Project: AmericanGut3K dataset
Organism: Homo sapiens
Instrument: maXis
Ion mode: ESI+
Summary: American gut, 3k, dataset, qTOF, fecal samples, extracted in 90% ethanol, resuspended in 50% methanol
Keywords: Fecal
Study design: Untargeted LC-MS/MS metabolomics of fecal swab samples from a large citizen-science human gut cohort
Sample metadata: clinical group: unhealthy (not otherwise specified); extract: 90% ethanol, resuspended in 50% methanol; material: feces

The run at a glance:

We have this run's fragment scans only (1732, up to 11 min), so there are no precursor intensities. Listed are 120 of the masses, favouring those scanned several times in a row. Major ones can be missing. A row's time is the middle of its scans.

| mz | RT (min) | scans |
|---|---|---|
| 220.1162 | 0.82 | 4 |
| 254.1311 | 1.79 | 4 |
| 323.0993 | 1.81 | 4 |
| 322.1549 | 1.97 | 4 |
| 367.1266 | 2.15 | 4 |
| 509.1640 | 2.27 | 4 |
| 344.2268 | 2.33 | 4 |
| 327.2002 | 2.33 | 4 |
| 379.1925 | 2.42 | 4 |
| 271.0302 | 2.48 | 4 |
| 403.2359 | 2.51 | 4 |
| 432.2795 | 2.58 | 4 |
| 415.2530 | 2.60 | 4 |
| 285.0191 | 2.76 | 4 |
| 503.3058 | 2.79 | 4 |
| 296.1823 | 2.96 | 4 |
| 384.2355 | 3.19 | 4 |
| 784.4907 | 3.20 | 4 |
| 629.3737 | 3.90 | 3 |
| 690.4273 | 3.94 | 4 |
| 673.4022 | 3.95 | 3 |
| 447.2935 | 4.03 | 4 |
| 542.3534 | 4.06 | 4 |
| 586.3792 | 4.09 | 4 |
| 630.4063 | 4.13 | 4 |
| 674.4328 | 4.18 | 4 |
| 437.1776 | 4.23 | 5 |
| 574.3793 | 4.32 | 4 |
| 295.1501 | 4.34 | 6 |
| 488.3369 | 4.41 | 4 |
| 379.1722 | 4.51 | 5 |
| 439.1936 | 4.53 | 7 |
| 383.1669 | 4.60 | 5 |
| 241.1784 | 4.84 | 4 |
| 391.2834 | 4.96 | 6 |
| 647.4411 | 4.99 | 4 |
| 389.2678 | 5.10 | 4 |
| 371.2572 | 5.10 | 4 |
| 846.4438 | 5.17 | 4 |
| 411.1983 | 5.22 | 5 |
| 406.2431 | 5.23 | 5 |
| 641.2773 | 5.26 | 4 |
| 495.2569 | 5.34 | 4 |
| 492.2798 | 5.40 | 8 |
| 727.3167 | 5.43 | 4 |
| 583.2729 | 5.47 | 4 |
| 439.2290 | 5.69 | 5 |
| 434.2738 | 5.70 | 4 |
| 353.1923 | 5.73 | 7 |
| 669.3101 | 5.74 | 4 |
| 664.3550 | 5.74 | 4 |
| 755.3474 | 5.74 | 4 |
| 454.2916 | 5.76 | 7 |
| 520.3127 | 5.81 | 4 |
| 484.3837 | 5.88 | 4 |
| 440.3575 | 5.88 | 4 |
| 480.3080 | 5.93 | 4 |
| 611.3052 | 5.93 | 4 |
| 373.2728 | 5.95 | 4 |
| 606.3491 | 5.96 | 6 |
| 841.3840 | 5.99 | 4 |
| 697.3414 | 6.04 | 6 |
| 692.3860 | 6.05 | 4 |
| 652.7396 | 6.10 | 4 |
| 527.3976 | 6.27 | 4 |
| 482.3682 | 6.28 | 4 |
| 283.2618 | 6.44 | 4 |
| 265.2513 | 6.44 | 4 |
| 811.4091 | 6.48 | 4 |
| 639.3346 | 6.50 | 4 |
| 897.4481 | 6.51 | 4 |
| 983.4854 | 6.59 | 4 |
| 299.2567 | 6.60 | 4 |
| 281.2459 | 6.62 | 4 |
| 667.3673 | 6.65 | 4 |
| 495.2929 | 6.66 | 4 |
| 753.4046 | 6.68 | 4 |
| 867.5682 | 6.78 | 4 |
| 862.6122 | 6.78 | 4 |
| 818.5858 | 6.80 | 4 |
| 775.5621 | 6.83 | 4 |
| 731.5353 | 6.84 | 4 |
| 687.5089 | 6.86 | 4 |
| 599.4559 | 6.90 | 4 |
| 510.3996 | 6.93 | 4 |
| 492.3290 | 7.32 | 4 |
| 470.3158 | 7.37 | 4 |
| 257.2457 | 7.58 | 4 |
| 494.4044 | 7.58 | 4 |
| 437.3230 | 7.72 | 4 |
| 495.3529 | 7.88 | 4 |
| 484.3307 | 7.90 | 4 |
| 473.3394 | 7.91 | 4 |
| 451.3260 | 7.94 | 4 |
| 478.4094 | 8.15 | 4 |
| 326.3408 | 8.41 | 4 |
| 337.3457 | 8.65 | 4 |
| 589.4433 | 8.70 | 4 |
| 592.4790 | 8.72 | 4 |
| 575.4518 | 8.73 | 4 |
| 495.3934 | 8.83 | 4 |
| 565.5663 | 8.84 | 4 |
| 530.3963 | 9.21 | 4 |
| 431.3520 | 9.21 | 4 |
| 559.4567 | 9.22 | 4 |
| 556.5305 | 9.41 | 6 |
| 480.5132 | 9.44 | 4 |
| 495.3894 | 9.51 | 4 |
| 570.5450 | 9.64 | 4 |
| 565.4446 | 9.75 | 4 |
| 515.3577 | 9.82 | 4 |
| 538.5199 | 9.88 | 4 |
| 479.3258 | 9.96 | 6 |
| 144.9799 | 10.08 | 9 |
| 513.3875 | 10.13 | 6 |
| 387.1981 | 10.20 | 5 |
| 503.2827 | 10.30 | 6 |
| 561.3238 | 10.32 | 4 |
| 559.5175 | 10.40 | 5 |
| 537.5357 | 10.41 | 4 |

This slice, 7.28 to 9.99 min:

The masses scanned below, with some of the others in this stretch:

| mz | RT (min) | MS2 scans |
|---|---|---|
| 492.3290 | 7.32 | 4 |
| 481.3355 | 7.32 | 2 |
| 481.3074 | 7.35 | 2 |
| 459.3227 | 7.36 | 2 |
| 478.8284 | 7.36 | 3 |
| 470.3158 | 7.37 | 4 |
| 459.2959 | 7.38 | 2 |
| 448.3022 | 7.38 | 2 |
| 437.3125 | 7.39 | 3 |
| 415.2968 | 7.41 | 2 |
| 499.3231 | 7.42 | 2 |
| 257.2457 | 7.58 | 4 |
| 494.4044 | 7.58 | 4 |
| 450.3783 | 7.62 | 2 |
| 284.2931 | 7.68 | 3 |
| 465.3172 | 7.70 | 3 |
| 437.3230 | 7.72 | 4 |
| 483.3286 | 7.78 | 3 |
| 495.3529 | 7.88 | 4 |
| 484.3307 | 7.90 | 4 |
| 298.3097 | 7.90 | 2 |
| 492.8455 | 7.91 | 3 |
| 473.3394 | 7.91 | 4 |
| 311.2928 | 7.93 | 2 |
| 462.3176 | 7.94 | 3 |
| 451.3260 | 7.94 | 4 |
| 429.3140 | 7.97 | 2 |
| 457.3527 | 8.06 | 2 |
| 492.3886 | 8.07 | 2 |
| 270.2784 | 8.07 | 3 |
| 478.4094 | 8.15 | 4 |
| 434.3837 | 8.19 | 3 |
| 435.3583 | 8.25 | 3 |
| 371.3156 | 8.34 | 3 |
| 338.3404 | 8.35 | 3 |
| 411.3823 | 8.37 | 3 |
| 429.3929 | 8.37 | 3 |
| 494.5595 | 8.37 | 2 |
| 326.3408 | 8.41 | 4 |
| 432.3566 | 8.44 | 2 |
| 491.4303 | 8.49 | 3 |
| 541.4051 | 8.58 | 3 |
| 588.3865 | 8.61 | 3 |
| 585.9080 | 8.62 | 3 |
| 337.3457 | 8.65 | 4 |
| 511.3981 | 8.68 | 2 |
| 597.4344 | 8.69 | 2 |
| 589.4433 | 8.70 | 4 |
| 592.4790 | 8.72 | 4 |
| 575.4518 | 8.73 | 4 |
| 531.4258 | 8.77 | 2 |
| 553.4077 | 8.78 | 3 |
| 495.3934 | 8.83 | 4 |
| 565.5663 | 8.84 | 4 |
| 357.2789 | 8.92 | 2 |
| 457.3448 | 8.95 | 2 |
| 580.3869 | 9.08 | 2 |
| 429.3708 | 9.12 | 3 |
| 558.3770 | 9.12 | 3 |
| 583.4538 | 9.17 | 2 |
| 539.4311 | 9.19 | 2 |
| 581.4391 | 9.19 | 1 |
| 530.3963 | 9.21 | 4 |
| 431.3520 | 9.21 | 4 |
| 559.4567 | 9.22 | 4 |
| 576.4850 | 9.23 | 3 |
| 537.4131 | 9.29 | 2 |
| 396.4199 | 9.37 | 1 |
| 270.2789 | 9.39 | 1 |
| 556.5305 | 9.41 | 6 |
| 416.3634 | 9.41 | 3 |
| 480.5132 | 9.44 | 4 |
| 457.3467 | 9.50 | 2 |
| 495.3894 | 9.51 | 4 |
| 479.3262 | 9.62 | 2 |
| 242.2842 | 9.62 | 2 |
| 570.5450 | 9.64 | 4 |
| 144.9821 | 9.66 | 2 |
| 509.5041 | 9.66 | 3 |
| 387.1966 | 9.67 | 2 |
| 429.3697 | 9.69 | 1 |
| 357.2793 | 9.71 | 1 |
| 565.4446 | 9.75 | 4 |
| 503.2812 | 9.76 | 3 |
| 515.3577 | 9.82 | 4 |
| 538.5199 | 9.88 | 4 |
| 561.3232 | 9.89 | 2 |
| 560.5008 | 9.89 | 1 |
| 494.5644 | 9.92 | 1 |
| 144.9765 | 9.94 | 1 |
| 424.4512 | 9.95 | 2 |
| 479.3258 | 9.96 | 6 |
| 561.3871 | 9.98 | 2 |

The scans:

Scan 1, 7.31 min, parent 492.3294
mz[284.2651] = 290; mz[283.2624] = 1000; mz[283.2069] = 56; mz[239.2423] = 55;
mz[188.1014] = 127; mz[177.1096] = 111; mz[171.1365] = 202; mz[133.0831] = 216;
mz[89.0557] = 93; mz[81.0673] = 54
Ion formula probably C28H46NO6+. This scan alone may not settle the call. (p = 0.75).
Assigned peaks:
- 171.1365 C10H19O2+
- 283.2624 C18H35O2+

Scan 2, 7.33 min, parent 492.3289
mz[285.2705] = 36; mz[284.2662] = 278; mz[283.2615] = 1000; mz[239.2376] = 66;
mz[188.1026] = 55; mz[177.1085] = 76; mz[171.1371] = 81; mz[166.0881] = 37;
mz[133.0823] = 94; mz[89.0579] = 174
Ion formula probably C28H46NO6+. This scan alone may not settle the call. (p = 0.72).
Assigned peaks:
- 171.1371 C10H19O2+
- 239.2376 C16H31O+
- 283.2615 C18H35O2+

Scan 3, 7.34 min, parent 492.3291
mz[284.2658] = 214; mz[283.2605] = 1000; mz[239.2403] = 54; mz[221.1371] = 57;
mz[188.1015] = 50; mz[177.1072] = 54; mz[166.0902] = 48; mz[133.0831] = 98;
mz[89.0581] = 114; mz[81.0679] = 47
Ion formula probably C28H46NO6+. This scan alone may not settle the call.

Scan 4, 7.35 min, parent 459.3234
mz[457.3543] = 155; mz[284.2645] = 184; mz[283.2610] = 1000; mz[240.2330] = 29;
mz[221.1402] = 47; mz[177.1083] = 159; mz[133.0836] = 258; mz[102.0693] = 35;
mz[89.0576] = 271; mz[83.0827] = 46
Ion formula probably C27H43N2O4+. This scan alone may not settle the call.

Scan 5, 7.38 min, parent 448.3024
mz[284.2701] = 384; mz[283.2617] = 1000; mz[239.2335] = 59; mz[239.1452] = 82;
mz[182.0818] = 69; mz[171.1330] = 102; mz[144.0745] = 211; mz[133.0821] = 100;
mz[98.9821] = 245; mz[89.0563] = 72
Ion formula probably C26H42NO5+. This scan alone may not settle the call. (p = 0.84).
Assigned peaks:
- 182.0818 C9H12NO3+
- 283.2617 C18H35O2+

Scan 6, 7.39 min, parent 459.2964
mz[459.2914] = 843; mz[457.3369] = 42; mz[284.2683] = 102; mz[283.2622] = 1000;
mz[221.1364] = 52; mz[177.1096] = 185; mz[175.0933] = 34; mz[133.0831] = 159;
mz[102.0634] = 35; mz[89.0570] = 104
Ion formula probably C24H43O8+. This scan alone may not settle the call. (p = 0.79).
Assigned peaks:
- 283.2622 C18H35O2+
- 459.2914 precursor

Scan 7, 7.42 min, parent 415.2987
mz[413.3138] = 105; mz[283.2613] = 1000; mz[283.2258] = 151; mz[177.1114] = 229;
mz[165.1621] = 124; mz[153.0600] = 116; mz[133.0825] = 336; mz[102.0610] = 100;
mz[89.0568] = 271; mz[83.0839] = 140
No confident formula. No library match.

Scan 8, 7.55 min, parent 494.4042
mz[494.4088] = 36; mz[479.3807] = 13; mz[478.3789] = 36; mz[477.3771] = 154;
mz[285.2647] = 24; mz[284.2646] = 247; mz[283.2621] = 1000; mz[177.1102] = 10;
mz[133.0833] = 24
Ion formula C26H56NO7+; adduct and structure open. Much of the strong signal is not assigned to this ion.

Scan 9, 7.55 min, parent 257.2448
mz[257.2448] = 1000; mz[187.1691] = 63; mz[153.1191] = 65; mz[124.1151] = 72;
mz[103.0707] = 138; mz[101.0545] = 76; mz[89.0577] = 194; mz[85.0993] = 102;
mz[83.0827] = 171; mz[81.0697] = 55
No confident formula. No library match.

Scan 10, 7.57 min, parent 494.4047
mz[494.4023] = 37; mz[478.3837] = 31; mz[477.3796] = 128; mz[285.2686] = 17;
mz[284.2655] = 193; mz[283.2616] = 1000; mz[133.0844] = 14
Ion formula C26H56NO7+; adduct and structure open. Much of the strong signal is not assigned to this ion.

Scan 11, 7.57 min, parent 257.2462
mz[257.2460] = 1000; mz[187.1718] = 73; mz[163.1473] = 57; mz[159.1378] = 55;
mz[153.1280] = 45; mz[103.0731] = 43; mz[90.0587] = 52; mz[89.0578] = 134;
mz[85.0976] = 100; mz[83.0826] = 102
Ion formula probably C16H33O2+.

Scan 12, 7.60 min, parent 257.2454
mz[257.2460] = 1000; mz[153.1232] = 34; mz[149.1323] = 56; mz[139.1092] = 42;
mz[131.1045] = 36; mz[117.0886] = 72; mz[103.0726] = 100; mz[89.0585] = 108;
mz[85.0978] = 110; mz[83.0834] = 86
By mass alone: 89.0585 C4H9O2+. No confident formula. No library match.

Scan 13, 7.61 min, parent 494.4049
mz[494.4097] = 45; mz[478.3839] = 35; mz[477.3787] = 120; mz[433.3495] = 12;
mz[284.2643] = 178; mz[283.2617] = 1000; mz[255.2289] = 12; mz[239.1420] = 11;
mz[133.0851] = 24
Ion formula C26H56NO7+; adduct and structure open. Much of the strong signal is not assigned to this ion.

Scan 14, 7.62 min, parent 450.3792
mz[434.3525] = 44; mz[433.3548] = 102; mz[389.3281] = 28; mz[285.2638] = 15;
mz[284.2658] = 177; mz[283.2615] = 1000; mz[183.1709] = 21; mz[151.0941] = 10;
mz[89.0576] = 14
Ion formula C24H52NO6+; adduct and structure open. Much of the strong signal is not assigned to this ion.

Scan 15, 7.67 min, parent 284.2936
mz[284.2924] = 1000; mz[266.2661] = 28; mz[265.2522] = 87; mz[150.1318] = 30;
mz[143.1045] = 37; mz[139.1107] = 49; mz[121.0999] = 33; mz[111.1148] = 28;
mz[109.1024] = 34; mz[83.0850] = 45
Ion formula probably C18H38NO+.

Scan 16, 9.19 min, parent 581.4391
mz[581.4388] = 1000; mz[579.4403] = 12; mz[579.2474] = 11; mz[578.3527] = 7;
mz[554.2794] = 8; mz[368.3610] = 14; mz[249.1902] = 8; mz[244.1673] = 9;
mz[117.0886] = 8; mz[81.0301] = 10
Ion formula probably C32H62NaO7+. This scan alone may not settle the call.

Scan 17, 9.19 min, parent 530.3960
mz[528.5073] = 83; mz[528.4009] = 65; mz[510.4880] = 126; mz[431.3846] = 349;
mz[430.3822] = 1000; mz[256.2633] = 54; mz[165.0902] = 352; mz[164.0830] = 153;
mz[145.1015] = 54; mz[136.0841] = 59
Ion formula probably C34H53NNaO2+. This ion alone may not settle the call. (p = 0.67).
Assigned peaks:
- 145.1015 C11H13+
- 164.0830 C10H12O2+•
- 165.0902 C10H13O2+
- 256.2633 C16H34NO+
- 430.3822 C29H50O2+•

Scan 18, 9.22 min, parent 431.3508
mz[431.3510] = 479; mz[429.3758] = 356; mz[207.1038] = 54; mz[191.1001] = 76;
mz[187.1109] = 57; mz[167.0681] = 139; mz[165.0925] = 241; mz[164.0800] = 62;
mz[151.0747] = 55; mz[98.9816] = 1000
Ion formula probably C28H47O3+. This scan alone may not settle the call. Much of the strong signal is not assigned to this ion.

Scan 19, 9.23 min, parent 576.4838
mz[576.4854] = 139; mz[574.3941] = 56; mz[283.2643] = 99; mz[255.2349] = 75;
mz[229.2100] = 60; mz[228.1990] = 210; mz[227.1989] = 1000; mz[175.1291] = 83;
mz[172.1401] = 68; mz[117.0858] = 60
Ion formula probably C32H66NO7+. This scan alone may not settle the call. (p = 0.77).
Assigned peaks:
- 227.1989 C14H27O2+
- 283.2643 C18H35O2+
- 576.4854 precursor

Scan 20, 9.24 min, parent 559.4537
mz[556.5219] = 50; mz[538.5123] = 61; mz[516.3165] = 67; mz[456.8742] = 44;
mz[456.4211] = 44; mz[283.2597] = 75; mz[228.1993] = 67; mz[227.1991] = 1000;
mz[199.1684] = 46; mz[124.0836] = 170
Ion formula probably C32H63O7+. This scan alone may not settle the call. (p = 0.81).
Ranked candidates for C32H62O7 [M+H]+:
- CCCCCCCCCCCC(=O)OCCOCCOCCOCCOC(=O)CCCCCCCCCCC 0.10
- not listed 0.90
Assigned peaks:
- 199.1684 C12H23O2+
- 227.1991 C14H27O2+

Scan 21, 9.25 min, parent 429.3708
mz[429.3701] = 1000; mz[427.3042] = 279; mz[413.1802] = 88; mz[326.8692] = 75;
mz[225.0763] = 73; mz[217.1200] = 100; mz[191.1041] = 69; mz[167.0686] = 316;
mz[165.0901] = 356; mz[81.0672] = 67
Ion formula C29H49O2+; adduct and structure open. This scan alone may not settle the call.

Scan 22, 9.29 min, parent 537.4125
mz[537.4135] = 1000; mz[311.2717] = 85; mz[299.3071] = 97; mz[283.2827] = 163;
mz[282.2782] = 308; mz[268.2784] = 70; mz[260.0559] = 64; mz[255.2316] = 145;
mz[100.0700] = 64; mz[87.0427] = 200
Ion formula probably C30H58NaO6+. This ion alone may not settle the call.

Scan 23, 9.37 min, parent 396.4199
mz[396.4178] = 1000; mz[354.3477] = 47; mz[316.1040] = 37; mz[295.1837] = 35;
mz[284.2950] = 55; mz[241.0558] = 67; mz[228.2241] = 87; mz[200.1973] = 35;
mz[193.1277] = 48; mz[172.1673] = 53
Ion formula C26H54NO+; adduct and structure open. This scan alone may not settle the call.

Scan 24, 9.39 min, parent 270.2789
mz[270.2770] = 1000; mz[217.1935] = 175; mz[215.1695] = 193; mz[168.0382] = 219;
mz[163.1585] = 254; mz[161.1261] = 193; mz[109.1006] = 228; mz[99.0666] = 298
Ion formula probably C17H36NO+. This scan alone may not settle the call.

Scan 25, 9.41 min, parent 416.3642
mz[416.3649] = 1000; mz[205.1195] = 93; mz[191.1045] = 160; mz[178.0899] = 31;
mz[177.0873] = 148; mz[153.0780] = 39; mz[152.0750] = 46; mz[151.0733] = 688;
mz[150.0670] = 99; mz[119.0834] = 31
Tentative formulas, best first: C26H46N3O+, score 0.10. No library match.

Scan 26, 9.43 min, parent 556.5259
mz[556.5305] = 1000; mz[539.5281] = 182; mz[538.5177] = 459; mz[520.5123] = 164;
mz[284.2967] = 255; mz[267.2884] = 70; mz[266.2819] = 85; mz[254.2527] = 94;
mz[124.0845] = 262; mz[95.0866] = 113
Ion formula C34H70NO4+; adduct and structure open. This scan alone may not settle the call.

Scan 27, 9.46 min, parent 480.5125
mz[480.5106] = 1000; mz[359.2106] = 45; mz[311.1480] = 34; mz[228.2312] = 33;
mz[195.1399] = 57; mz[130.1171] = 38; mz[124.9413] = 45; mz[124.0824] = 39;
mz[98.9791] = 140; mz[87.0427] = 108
Ion formula probably C32H66NO+. This scan alone may not settle the call.

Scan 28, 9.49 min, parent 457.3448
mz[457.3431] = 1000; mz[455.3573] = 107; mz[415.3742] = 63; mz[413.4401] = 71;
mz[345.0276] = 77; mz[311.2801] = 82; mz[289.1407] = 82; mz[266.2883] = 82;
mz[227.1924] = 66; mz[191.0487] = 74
Ion formula probably C28H45N2O3+. This scan alone may not settle the call.

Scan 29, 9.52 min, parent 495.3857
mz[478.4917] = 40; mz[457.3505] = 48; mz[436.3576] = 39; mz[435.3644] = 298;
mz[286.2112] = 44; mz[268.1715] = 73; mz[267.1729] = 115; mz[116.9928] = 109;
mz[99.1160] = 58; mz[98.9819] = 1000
Mass differences fit C2H4O2 to 435.3644. By mass alone: 99.1160 C7H15+. No confident formula. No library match.

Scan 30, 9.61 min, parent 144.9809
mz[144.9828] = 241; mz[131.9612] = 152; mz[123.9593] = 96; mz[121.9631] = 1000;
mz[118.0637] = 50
Reads as inorganic or metal-containing ion. (p = 0.80)

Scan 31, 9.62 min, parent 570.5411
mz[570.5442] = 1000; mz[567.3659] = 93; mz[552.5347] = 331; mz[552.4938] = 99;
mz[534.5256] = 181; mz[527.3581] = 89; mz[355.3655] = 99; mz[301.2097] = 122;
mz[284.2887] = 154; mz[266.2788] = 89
Ion formula C35H72NO4+; adduct and structure open. This scan alone may not settle the call.

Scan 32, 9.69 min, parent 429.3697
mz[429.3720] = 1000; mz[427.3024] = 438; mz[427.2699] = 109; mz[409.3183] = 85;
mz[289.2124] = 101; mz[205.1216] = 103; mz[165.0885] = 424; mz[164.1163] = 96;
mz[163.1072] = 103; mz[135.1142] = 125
Ion formula C29H49O2+; adduct and structure open. This scan alone may not settle the call.

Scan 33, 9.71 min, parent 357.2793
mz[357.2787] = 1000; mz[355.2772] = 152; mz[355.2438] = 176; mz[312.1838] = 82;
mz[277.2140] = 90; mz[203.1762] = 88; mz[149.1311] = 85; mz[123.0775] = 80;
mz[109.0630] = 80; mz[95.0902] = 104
Ion formula C24H37O2+; adduct and structure open. This scan alone may not settle the call.

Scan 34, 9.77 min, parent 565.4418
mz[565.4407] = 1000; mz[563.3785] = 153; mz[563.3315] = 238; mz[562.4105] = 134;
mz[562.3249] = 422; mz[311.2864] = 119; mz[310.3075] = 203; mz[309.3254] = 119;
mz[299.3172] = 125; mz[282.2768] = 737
Ion formula probably C32H62NaO6+. This ion alone may not settle the call. Much of the strong signal is not assigned to this ion.

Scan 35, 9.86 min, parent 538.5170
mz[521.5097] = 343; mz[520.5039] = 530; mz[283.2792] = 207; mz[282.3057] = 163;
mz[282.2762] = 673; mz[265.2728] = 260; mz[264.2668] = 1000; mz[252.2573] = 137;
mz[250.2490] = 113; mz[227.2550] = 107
The fragments point to ceramide: Cer 18:1;O2/16:0, C34H67NO3, [M+H]+.
Assigned peaks:
- 264.2668 C18H34N+

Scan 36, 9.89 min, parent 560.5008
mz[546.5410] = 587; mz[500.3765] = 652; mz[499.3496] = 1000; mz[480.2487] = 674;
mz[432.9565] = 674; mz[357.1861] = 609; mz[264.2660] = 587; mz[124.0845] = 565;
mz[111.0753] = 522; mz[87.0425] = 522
Elutes with scan 35, and together they fit one molecule, C34H67NO3, as [M+H]+ there and [M+Na]+ here. Going by this scan only: Ion formula C36H66NO3+; adduct and structure open. This scan alone may not settle the call.

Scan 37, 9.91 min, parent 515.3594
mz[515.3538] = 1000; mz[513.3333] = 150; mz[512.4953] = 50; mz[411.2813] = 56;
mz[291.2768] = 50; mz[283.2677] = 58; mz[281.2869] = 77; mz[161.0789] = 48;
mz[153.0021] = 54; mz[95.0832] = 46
Ion formula probably C28H51O8+. This scan alone may not settle the call.

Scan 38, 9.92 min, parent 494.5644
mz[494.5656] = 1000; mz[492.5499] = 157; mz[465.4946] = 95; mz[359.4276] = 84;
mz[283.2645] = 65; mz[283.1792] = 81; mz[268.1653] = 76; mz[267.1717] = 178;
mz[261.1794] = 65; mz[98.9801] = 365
Ion formula probably C34H72N+. This scan alone may not settle the call.

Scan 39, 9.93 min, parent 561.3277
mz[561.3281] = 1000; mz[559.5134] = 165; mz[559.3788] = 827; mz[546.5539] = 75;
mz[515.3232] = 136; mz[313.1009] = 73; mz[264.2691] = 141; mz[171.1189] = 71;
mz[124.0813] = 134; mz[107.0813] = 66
Mass differences fit CH2O2 to 515.3232. By mass alone: 107.0813 C3H11N2O2+. No confident formula. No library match.

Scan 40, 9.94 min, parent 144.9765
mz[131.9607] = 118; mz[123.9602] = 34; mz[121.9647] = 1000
Reads as inorganic or metal-containing ion. (p = 0.80)

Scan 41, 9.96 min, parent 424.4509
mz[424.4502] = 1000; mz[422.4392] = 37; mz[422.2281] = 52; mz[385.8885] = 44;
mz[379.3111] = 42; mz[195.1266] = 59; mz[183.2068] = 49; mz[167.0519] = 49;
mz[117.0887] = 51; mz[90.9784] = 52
Ion formula probably C28H58NO+. This scan alone may not settle the call.

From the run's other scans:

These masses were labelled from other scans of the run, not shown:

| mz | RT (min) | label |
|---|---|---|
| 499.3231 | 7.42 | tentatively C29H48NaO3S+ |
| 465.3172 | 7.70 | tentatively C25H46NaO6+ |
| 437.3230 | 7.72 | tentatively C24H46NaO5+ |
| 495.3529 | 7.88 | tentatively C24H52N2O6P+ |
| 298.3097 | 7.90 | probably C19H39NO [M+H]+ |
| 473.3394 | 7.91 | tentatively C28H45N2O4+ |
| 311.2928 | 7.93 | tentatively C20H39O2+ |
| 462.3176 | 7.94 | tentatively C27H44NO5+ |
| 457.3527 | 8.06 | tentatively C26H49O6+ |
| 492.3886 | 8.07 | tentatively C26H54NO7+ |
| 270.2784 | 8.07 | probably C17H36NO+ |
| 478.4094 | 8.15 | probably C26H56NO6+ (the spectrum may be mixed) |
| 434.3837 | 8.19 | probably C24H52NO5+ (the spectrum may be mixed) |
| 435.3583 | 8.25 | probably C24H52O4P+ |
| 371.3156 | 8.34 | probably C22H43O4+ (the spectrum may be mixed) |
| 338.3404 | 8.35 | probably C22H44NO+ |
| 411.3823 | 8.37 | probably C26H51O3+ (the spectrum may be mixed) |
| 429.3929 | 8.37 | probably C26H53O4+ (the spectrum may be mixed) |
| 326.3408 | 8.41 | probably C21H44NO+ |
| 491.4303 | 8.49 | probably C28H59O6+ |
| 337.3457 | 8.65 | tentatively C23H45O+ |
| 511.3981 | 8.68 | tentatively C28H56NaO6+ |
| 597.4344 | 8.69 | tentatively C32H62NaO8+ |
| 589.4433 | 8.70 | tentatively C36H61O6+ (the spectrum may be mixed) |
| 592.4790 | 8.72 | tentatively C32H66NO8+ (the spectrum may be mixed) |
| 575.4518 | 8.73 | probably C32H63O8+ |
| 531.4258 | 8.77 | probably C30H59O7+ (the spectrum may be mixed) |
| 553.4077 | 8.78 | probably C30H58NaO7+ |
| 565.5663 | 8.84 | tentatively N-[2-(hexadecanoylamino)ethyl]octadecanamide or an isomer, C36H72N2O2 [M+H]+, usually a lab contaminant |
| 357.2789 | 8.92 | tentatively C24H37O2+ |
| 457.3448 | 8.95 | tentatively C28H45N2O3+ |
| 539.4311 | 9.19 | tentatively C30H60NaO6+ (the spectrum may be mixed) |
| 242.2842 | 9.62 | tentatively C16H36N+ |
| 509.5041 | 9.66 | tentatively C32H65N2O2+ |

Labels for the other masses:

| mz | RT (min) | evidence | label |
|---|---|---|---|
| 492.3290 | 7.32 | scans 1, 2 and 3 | tentatively C28H46NO6+ |
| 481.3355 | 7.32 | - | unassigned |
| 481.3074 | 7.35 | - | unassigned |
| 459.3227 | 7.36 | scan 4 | tentatively C27H43N2O4+ |
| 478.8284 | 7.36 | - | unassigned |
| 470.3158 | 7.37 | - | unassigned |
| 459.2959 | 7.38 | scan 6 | tentatively C24H43O8+ |
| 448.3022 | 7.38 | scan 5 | tentatively C26H42NO5+ |
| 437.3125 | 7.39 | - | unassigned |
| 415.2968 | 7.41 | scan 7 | unassigned |
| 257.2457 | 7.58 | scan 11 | tentatively C16H33O2+ |
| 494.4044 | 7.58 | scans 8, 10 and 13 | probably C26H56NO7+ (the spectrum may be mixed) |
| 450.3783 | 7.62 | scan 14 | probably C24H52NO6+ (the spectrum may be mixed) |
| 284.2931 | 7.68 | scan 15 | tentatively C18H38NO+ |
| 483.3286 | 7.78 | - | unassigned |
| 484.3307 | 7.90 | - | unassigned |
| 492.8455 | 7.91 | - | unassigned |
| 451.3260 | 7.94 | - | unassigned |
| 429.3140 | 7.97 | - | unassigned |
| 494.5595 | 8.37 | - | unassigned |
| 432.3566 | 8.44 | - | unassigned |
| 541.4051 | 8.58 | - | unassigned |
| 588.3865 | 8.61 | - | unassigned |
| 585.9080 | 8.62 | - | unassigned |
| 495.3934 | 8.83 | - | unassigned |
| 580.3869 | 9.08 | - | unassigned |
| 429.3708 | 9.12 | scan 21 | probably C29H49O2+ |
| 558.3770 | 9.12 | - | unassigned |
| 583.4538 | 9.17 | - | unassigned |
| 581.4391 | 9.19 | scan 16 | tentatively C32H62NaO7+ |
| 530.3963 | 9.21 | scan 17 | tentatively C34H53NNaO2+ |
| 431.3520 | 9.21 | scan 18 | tentatively C28H47O3+ (the spectrum may be mixed) |
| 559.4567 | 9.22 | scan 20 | tentatively C32H63O7+ |
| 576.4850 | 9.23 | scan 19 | tentatively C32H66NO7+ |
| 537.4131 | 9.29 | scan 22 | tentatively C30H58NaO6+ |
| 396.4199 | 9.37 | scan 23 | probably C26H54NO+ |
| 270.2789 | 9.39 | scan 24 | tentatively C17H36NO+ |
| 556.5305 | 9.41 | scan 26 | probably C34H70NO4+ |
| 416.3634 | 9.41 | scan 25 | unassigned |
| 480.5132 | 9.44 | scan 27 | tentatively C32H66NO+ |
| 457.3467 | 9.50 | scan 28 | tentatively C28H45N2O3+ |
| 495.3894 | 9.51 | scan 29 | unassigned |
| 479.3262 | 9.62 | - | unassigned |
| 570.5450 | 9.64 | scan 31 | probably C35H72NO4+ |
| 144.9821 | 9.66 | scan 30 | probably an inorganic or metal-containing ion |
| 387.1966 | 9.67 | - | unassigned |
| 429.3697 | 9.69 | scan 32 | probably C29H49O2+ |
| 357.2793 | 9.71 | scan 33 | probably C24H37O2+ |
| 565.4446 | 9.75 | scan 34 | tentatively C32H62NaO6+ (the spectrum may be mixed) |
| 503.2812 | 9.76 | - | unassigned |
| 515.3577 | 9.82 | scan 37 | tentatively C28H51O8+ |
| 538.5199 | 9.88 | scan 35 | Cer 18:1;O2/16:0, C34H67NO3 [M+H]+ |
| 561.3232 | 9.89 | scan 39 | unassigned |
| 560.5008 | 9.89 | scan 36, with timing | probably C36H66NO3+, though it may just be [M+Na]+ of the molecule that gives 538.5199 (Cer 18:1;O2/16:0) |
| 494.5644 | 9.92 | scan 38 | tentatively C34H72N+ |
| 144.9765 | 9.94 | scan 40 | probably an inorganic or metal-containing ion |
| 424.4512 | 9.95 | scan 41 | tentatively C28H58NO+ |
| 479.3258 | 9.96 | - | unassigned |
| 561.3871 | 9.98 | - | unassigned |